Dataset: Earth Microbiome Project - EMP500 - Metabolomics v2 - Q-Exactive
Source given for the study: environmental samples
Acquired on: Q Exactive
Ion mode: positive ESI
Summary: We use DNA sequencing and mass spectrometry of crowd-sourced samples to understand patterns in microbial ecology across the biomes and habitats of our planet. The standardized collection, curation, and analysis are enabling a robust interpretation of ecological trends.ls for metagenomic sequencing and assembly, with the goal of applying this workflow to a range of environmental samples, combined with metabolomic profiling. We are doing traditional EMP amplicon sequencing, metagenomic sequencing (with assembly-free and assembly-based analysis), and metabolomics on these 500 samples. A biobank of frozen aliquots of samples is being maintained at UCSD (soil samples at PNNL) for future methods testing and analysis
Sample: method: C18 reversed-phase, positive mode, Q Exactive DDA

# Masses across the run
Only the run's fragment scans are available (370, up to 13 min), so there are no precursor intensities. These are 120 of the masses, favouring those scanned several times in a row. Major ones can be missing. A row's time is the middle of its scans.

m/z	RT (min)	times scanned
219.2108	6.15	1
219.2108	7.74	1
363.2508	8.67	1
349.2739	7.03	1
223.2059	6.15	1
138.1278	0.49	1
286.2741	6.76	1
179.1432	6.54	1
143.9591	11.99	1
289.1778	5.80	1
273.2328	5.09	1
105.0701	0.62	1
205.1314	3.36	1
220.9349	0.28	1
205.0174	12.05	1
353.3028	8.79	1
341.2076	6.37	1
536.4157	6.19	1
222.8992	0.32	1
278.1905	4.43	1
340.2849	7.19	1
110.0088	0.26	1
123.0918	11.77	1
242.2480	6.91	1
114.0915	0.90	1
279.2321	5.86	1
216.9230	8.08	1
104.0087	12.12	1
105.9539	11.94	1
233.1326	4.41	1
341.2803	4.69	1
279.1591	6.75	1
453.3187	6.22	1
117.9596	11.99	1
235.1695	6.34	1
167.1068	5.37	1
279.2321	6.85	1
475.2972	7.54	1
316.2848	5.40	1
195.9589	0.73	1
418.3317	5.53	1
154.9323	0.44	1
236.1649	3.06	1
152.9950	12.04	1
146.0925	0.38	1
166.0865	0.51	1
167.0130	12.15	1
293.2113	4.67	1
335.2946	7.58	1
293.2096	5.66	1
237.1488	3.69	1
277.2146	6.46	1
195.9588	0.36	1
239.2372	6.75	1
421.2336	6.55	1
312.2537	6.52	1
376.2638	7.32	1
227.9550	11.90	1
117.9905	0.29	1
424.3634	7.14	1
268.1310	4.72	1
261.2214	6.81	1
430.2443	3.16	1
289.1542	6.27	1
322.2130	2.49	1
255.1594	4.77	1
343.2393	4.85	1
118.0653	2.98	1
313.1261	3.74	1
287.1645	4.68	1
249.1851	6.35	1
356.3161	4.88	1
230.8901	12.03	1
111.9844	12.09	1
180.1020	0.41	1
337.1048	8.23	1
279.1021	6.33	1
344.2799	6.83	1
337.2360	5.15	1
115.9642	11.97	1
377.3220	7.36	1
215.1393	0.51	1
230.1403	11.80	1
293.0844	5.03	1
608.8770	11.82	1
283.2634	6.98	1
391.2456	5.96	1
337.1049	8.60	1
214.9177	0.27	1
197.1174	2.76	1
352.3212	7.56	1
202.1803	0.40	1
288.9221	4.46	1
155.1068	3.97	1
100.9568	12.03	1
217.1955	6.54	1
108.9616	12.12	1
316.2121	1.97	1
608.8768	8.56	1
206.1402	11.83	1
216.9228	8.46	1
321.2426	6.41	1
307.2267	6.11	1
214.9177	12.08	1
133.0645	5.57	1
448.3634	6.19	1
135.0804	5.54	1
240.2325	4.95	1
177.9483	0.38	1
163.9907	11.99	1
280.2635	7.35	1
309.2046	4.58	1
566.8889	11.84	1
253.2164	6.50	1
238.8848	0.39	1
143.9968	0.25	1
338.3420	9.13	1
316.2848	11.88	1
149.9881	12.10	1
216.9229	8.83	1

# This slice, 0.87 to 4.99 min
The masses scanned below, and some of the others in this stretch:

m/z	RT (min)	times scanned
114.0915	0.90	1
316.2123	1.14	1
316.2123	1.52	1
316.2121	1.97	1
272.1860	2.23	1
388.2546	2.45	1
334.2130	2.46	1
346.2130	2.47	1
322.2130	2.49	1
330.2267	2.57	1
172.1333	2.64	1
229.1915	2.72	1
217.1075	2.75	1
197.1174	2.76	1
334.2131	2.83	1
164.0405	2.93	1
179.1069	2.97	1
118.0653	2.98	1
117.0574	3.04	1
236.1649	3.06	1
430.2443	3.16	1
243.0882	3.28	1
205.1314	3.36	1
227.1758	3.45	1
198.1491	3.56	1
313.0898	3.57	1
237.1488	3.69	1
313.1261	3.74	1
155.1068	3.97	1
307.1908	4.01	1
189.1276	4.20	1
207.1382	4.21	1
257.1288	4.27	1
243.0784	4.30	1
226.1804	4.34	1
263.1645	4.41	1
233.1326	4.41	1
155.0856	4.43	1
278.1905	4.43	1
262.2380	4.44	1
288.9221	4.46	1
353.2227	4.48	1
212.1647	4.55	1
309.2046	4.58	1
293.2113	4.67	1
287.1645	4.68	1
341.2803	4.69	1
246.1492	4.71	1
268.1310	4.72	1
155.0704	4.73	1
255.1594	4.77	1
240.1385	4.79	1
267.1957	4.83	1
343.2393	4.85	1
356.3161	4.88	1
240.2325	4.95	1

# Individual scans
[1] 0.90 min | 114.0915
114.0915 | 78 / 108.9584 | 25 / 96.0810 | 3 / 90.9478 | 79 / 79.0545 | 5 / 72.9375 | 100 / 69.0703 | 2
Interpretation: Ion formula probably C6H12NO+. Some main peaks are unassigned, so the spectrum may be mixed.

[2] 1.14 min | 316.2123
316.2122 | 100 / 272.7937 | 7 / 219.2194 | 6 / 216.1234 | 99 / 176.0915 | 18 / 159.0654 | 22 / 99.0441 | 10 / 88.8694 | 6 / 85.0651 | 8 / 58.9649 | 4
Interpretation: Tentatively COC(=O)CCC(=O)OCCN1C(C)(C)CC(O)CC1(C)C (C16H29NO5, [M+H]+). (p = 0.63).
Structure candidates for C16H29NO5 [M+H]+, most likely first: COC(=O)CCC(=O)OCCN1C(C)(C)CC(O)CC1(C)C, p=63%; C=C(CC(=O)OC)OOCCN1C(C)(C)CC(O)CC1(C)C, p=6%; COC(=O)CCC(=O)OCCN1C(C)(C)CCC(O)C1(C)C, p=3%; other, p=28%
Peak assignments: 316.2122: precursor; 216.1234: C10H18NO4+ loss of C6H12O; 176.0915: C7H14NO4+ loss of C9H16O; 159.0654: C7H11O4+ loss of C9H19NO; 99.0441: C5H7O2+; 85.0651: C5H9O+

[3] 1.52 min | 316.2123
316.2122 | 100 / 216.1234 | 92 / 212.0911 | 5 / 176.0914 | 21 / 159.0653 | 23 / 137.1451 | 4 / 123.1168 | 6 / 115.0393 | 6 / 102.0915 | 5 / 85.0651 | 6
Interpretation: Tentatively COC(=O)CCC(=O)OCCN1C(C)(C)CC(O)CC1(C)C (C16H29NO5, [M+H]+). (p = 0.65).
Structure candidates for C16H29NO5 [M+H]+, most likely first: COC(=O)CCC(=O)OCCN1C(C)(C)CC(O)CC1(C)C, p=65%; C=C(CC(=O)OC)OOCCN1C(C)(C)CC(O)CC1(C)C, p=6%; COC(=O)CCC(=O)OCCN1C(C)(C)CCC(O)C1(C)C, p=3%; other, p=26%
Peak assignments: 316.2122: precursor; 216.1234: C10H18NO4+ loss of C6H12O; 176.0914: C7H14NO4+ loss of C9H16O; 159.0653: C7H11O4+ loss of C9H19NO; 123.1168: C9H15+ loss of C7H15NO5; 115.0393: C5H7O3+; 102.0915: C5H12NO+; 85.0651: C5H9O+

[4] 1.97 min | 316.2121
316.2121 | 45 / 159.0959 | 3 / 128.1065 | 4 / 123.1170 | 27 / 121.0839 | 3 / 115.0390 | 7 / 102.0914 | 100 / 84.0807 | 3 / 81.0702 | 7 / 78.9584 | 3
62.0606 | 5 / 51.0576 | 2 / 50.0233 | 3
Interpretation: Likely formula C16H29NO5 ([M+H]+, ion C16H30NO5+). (p = 0.90).
Structure candidates for C16H29NO5 [M+H]+, most likely first: COC(=O)CCC(=O)OCCN1C(C)(C)CC(O)CC1(C)C, p=11%; CC1(C)CC(OC(=O)CCCC(=O)O)CC(C)(C)N1CCO (in silico), p=3%; COC(=O)CCC(=O)OC1CC(C)(C)N(CCO)C(C)(C)C1 (in silico), p=3%; other, p=83%
Peak assignments: 316.2121: precursor; 128.1065: C7H14NO+ loss of C9H16O4; 123.1170: C9H15+ loss of C7H15NO5; 115.0390: C5H7O3+; 102.0914: C5H12NO+; 81.0702: C6H9+; 62.0606: C2H8NO+

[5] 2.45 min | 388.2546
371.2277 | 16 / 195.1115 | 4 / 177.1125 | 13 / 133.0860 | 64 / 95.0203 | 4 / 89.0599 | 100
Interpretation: [M+NH4]+ of C16H34O9, probably Octaethylene glycol, OCCOCCOCCOCCOCCOCCOCCOCCO. (p = 0.90). Likely class: Organooxygen compounds.
Structure candidates for C16H34O9 [M+NH4]+, most likely first: Octaethylene glycol, OCCOCCOCCOCCOCCOCCOCCOCCO, p=90%; other, p=10%
Peak assignments: 371.2277: C16H35O9+ loss of NH3; 177.1125: C8H17O4+; 133.0860: C6H13O3+; 89.0599: C4H9O2+

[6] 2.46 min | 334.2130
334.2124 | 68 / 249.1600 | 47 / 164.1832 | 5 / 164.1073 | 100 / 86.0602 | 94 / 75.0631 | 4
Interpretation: Likely formula C18H27N3O3 ([M+H]+, ion C18H28N3O3+). (p = 0.82).
Peak assignments: 334.2124: precursor; 249.1600: C14H21N2O2+ loss of C4H7NO; 164.1073: C10H14NO+ loss of C8H14N2O2; 86.0602: C4H8NO+

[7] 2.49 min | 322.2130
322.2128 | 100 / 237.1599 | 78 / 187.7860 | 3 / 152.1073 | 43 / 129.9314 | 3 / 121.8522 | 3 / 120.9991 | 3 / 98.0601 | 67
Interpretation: Likely formula C17H27N3O3 ([M+H]+, ion C17H28N3O3+). (p = 0.73).
Peak assignments: 322.2128: precursor; 237.1599: C13H21N2O2+ loss of C4H7NO; 152.1073: C9H14NO+ loss of C8H14N2O2; 98.0601: C5H8NO+

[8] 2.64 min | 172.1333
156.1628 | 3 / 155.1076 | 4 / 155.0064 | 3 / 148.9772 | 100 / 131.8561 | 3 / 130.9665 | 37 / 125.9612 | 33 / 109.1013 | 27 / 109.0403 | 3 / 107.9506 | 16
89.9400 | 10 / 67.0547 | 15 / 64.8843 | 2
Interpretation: Likely formula C9H14O2 ([M+NH4]+, ion C9H18NO2+). Some main peaks are unassigned, so the spectrum may be mixed.

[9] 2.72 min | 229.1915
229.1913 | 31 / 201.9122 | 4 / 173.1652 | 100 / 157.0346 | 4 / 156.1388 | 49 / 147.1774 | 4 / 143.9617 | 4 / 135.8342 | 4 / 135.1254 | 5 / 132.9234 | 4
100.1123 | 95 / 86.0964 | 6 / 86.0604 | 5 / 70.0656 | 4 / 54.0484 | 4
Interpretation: [M+H]+ of C12H24N2O2, probably N-[6-(propanoylamino)hexyl]propanamide, CCC(=O)NCCCCCCNC(=O)CC. (p = 0.73). Likely class: Carboxylic acids and derivatives.
Structure candidates for C12H24N2O2 [M+H]+, most likely first: N-[6-(propanoylamino)hexyl]propanamide, CCC(=O)NCCCCCCNC(=O)CC, p=73%; other, p=27%
Peak assignments: 229.1913: precursor; 173.1652: C9H21N2O+ loss of C3H4O; 156.1388: C9H18NO+ loss of C3H7NO; 100.1123: C6H14N+ loss of C6H11NO2; 86.0964: C5H12N+ loss of C7H13NO2; 86.0604: C4H8NO+ loss of C8H17NO

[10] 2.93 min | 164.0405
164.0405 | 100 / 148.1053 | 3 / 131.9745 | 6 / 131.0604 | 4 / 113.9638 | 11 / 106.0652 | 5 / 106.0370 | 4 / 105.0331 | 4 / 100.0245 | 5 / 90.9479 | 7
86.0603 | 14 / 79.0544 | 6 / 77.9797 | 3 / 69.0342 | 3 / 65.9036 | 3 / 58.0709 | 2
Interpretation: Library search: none. No formula scored well. Neutral losses: CH2O2 + H2O to 100.0245. Fragments with one fitting formula: 131.0604 C8H7N2+.

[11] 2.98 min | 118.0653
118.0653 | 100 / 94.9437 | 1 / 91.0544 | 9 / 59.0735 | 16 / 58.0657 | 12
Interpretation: The ion is C8H8N+.

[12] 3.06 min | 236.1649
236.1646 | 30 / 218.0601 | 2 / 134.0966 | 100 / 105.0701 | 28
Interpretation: Likely formula C14H21NO2 ([M+H]+, ion C14H22NO2+). (p = 0.87).
Peak assignments: 236.1646: precursor; 134.0966: C9H12N+ loss of C5H10O2; 105.0701: C8H9+ loss of C6H13NO2

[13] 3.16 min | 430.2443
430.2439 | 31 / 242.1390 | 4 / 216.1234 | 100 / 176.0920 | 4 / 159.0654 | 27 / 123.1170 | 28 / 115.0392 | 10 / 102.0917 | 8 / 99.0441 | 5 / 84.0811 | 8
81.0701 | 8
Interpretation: [M+H]+ of C21H35NO8, probably COC(=O)CCC(=O)OCCN1C(C)(C)CC(OC(=O)CCC(=O)OC)CC1(C)C. (p = 0.78). Likely class: Carboxylic acids and derivatives.
Structure candidates for C21H35NO8 [M+H]+, most likely first: COC(=O)CCC(=O)OCCN1C(C)(C)CC(OC(=O)CCC(=O)OC)CC1(C)C, p=78%; other, p=22%
Peak assignments: 430.2439: precursor; 216.1234: C10H18NO4+; 159.0654: C7H11O4+; 123.1170: C9H15+; 115.0392: C5H7O3+; 102.0917: C5H12NO+; 99.0441: C5H7O2+; 84.0811: C5H10N+ tetrahydropyridinium (piperidine type); 81.0701: C6H9+

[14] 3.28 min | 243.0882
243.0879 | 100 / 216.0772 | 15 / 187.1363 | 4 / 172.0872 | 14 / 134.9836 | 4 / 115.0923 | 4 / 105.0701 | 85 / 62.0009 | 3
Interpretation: Tentatively lumichrome, Cc1cc2nc3[nH]c(=O)[nH]c(=O)c3nc2cc1C (C12H10N4O2, [M+H]+). (p = 0.57). Likely class: Pteridines and derivatives.
Structure candidates for C12H10N4O2 [M+H]+, most likely first: lumichrome, Cc1cc2nc3[nH]c(=O)[nH]c(=O)c3nc2cc1C, p=57%; 8,9-dimethyl-1H-pyrimido[5,4-c]cinnoline-2,4-dione, Cc1cc2nnc3c(=O)[nH]c(=O)[nH]c3c2cc1C, p=9%; 6,9-dimethyl-1H-benzo[g]pteridine-2,4-dione, Cc1ccc(C)c2nc3c(=O)[nH]c(=O)[nH]c3nc12, p=5%; other, p=29%
Peak assignments: 243.0879: precursor; 216.0772: C11H10N3O2+ loss of HCN; 172.0872: C10H10N3+ loss of C2HNO2; 105.0701: C8H9+ loss of C4H2N4O2

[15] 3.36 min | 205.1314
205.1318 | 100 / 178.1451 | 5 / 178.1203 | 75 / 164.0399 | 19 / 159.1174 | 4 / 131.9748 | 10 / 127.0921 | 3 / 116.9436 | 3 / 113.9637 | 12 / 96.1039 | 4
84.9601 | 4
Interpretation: Ion formula probably C10H18N2NaO+. (p = 0.60).
Peak assignments: 205.1318: precursor; 178.1203: C9H17NNaO+ loss of HCN

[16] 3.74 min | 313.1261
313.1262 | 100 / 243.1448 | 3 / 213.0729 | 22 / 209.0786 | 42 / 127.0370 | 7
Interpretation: Tentatively COC(=O)CC(C)OC(=O)CC(C)OC(=O)CC(C)O (C13H22O7, [M+Na]+). (p = 0.61).
Structure candidates for C13H22O7 [M+Na]+, most likely first: COC(=O)CC(C)OC(=O)CC(C)OC(=O)CC(C)O, p=61%; other, p=39%
Peak assignments: 313.1262: precursor; 213.0729: C8H14NaO5+ loss of C5H8O2; 209.0786: C9H14NaO4+ loss of C4H8O3; 127.0370: C4H8NaO3+ loss of C9H14O4

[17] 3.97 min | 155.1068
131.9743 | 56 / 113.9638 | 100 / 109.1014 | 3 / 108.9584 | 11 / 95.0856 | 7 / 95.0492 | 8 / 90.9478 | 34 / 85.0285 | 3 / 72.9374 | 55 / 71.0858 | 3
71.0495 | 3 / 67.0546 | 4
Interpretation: Likely formula C9H14O2 ([M+H]+, ion C9H15O2+). Some main peaks are unassigned, so the spectrum may be mixed.

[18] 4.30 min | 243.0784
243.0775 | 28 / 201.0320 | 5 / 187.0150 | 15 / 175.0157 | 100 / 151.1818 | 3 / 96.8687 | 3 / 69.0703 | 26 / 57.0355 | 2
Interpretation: Likely formula C11H15O4P ([M+H]+, ion C11H16O4P+). (p = 0.78).
Structure candidates for C11H15O4P [M+H]+, most likely first: CC1(C)COP(=O)(Oc2ccccc2)OC1, p=49%; CC1(C)CCOP(=O)(Oc2ccccc2)O1, p=8%; CC1CC(C)OP(=O)(Oc2ccccc2)O1, p=3%; other, p=40%
Peak assignments: 243.0775: precursor; 201.0320: C8H10O4P+ loss of C3H6; 187.0150: C7H8O4P+ loss of C4H8; 175.0157: C6H8O4P+ loss of C5H8; 69.0703: C5H9+ loss of C6H7O4P

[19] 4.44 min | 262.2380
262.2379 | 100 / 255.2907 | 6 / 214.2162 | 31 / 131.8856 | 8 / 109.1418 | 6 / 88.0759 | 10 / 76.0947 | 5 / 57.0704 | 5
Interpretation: Ion formula probably C14H32NO3+. (p = 0.64).
Peak assignments: 262.2379: precursor; 214.2162: C13H28NO+ loss of CH4O2; 88.0759: C4H10NO+ loss of C10H22O2; 57.0704: C4H9+

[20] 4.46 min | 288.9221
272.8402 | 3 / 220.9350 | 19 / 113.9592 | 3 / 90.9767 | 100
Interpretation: Reads as inorganic or metal-containing ion. (p = 0.65)

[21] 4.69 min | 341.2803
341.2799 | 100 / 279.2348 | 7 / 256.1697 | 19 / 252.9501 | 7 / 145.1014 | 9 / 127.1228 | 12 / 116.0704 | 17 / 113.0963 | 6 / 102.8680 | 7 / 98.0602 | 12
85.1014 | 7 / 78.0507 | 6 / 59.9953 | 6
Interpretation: The ion is C19H37N2O3+. This scan alone may not settle the call. (p = 0.94).
Peak assignments: 341.2799: precursor; 145.1014: C11H13+; 127.1228: C7H15N2+; 116.0704: C5H10NO2+; 113.0963: C7H13O+; 98.0602: C5H8NO+; 85.1014: C6H13+

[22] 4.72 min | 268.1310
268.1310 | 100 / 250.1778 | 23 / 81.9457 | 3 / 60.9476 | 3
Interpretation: The ion is C15H19NNaO2+. This ion alone may not settle the call.

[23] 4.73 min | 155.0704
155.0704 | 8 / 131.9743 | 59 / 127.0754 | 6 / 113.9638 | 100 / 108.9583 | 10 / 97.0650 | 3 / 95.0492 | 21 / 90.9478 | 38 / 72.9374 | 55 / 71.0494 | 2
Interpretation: The ion is C8H11O3+. Some main peaks are unassigned, so the spectrum may be mixed.

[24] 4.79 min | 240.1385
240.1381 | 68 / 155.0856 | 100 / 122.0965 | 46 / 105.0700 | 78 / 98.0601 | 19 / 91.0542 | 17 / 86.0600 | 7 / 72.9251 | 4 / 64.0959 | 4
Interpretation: Tentatively 2-phenyl-N-(2-phenylethyl)acetamide, O=C(Cc1ccccc1)NCCc1ccccc1 (C16H17NO, [M+H]+). (p = 0.67). Likely class: Benzene and substituted derivatives. This scan alone may not settle the call.
Structure candidates for C16H17NO [M+H]+, most likely first: 2-phenyl-N-(2-phenylethyl)acetamide, O=C(Cc1ccccc1)NCCc1ccccc1, p=67%; other, p=33%
Peak assignments: 240.1381: precursor; 155.0856: C12H11+ loss of C4H7NO; 122.0965: C8H12N+ loss of C8H6O; 105.0700: C8H9+ loss of C8H9NO; 98.0601: C5H8NO+ loss of C11H10; 91.0542: C7H7+ loss of C9H11NO; 86.0600: C4H8NO+ loss of C12H10

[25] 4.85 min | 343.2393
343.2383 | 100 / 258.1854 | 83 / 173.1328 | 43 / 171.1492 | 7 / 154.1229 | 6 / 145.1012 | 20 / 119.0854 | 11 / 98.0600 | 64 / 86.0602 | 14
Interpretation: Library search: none. No formula scored well. Fragments with one fitting formula: 173.1328 C13H17+, 171.1492 C9H19N2O+, 154.1229 C9H16NO+, 145.1012 C11H13+, 119.0854 C9H11+, 98.0600 C5H8NO+, 86.0602 C4H8NO+.

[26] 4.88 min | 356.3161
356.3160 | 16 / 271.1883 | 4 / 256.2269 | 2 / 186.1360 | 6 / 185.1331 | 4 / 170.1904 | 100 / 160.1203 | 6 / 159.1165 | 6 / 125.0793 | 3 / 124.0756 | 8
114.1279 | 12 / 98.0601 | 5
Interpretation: Ion formula probably C21H42NO3+. This scan alone may not settle the call. (p = 0.72).
Peak assignments: 356.3160: precursor; 185.1331: C14H17+; 170.1904: C11H24N+ loss of C10H18O3; 159.1165: C12H15+; 124.0756: C7H10NO+; 114.1279: C7H16N+; 98.0601: C5H8NO+

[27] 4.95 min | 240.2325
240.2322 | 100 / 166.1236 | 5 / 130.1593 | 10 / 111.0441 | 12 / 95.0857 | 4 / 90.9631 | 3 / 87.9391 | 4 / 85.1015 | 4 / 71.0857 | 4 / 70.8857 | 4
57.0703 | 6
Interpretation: Ion formula probably C15H30NO+. (p = 0.65).
Peak assignments: 240.2322: precursor; 130.1593: C8H20N+ loss of C7H10O; 95.0857: C7H11+ loss of C8H19NO; 85.1015: C6H13+ loss of C9H17NO; 71.0857: C5H11+ loss of C10H19NO; 57.0703: C4H9+ loss of C11H21NO

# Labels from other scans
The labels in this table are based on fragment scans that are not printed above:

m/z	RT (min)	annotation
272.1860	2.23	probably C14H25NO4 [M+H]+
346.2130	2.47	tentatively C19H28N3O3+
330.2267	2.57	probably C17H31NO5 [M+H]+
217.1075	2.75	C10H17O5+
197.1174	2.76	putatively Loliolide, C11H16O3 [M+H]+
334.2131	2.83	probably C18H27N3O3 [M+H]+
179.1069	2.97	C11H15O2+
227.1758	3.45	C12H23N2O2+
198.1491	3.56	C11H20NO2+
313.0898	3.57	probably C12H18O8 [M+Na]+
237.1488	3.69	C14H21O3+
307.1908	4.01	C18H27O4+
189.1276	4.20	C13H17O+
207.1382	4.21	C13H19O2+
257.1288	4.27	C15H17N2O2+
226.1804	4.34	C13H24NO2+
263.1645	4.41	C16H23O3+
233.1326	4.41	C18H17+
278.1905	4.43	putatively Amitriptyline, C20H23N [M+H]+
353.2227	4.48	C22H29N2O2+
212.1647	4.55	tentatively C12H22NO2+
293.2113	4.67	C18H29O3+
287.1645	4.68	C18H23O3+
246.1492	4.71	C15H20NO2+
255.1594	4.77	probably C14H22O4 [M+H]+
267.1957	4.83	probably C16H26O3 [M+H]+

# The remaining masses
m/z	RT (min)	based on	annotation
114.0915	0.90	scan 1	tentatively C6H12NO+ (the spectrum may be mixed)
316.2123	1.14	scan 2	tentatively COC(=O)CCC(=O)OCCN1C(C)(C)CC(O)CC1(C)C, C16H29NO5 [M+H]+, usually a lab contaminant
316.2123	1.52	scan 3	tentatively COC(=O)CCC(=O)OCCN1C(C)(C)CC(O)CC1(C)C, C16H29NO5 [M+H]+, usually a lab contaminant
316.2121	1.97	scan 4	probably C16H29NO5 [M+H]+
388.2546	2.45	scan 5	likely Octaethylene glycol, C16H34O9 [M+NH4]+, usually a lab contaminant
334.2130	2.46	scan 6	probably C18H27N3O3 [M+H]+
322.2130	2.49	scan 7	probably C17H27N3O3 [M+H]+
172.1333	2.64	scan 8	probably C9H14O2 [M+NH4]+ (the spectrum may be mixed)
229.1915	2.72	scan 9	likely N-[6-(propanoylamino)hexyl]propanamide, C12H24N2O2 [M+H]+
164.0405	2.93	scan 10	unknown
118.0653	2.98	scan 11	probably C8H8N+
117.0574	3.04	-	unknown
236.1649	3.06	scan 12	probably C14H21NO2 [M+H]+
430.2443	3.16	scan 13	likely COC(=O)CCC(=O)OCCN1C(C)(C)CC(OC(=O)CCC(=O)OC)CC1(C)C, C21H35NO8 [M+H]+, usually a lab contaminant
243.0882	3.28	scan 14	tentatively lumichrome, C12H10N4O2 [M+H]+
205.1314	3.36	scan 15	tentatively C10H18N2NaO+
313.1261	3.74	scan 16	tentatively COC(=O)CC(C)OC(=O)CC(C)OC(=O)CC(C)O, C13H22O7 [M+Na]+
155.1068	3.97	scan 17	probably C9H14O2 [M+H]+ (the spectrum may be mixed)
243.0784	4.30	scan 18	probably C11H15O4P [M+H]+
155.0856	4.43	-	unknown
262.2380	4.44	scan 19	tentatively C14H32NO3+
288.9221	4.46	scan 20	probably an inorganic or metal-containing ion
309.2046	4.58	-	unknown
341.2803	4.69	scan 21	probably C19H37N2O3+
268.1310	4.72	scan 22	probably C15H19NNaO2+
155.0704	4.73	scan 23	probably C8H11O3+ (the spectrum may be mixed)
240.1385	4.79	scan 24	tentatively 2-phenyl-N-(2-phenylethyl)acetamide, C16H17NO [M+H]+
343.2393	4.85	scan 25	unknown
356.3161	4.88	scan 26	tentatively C21H42NO3+
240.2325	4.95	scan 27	tentatively C15H30NO+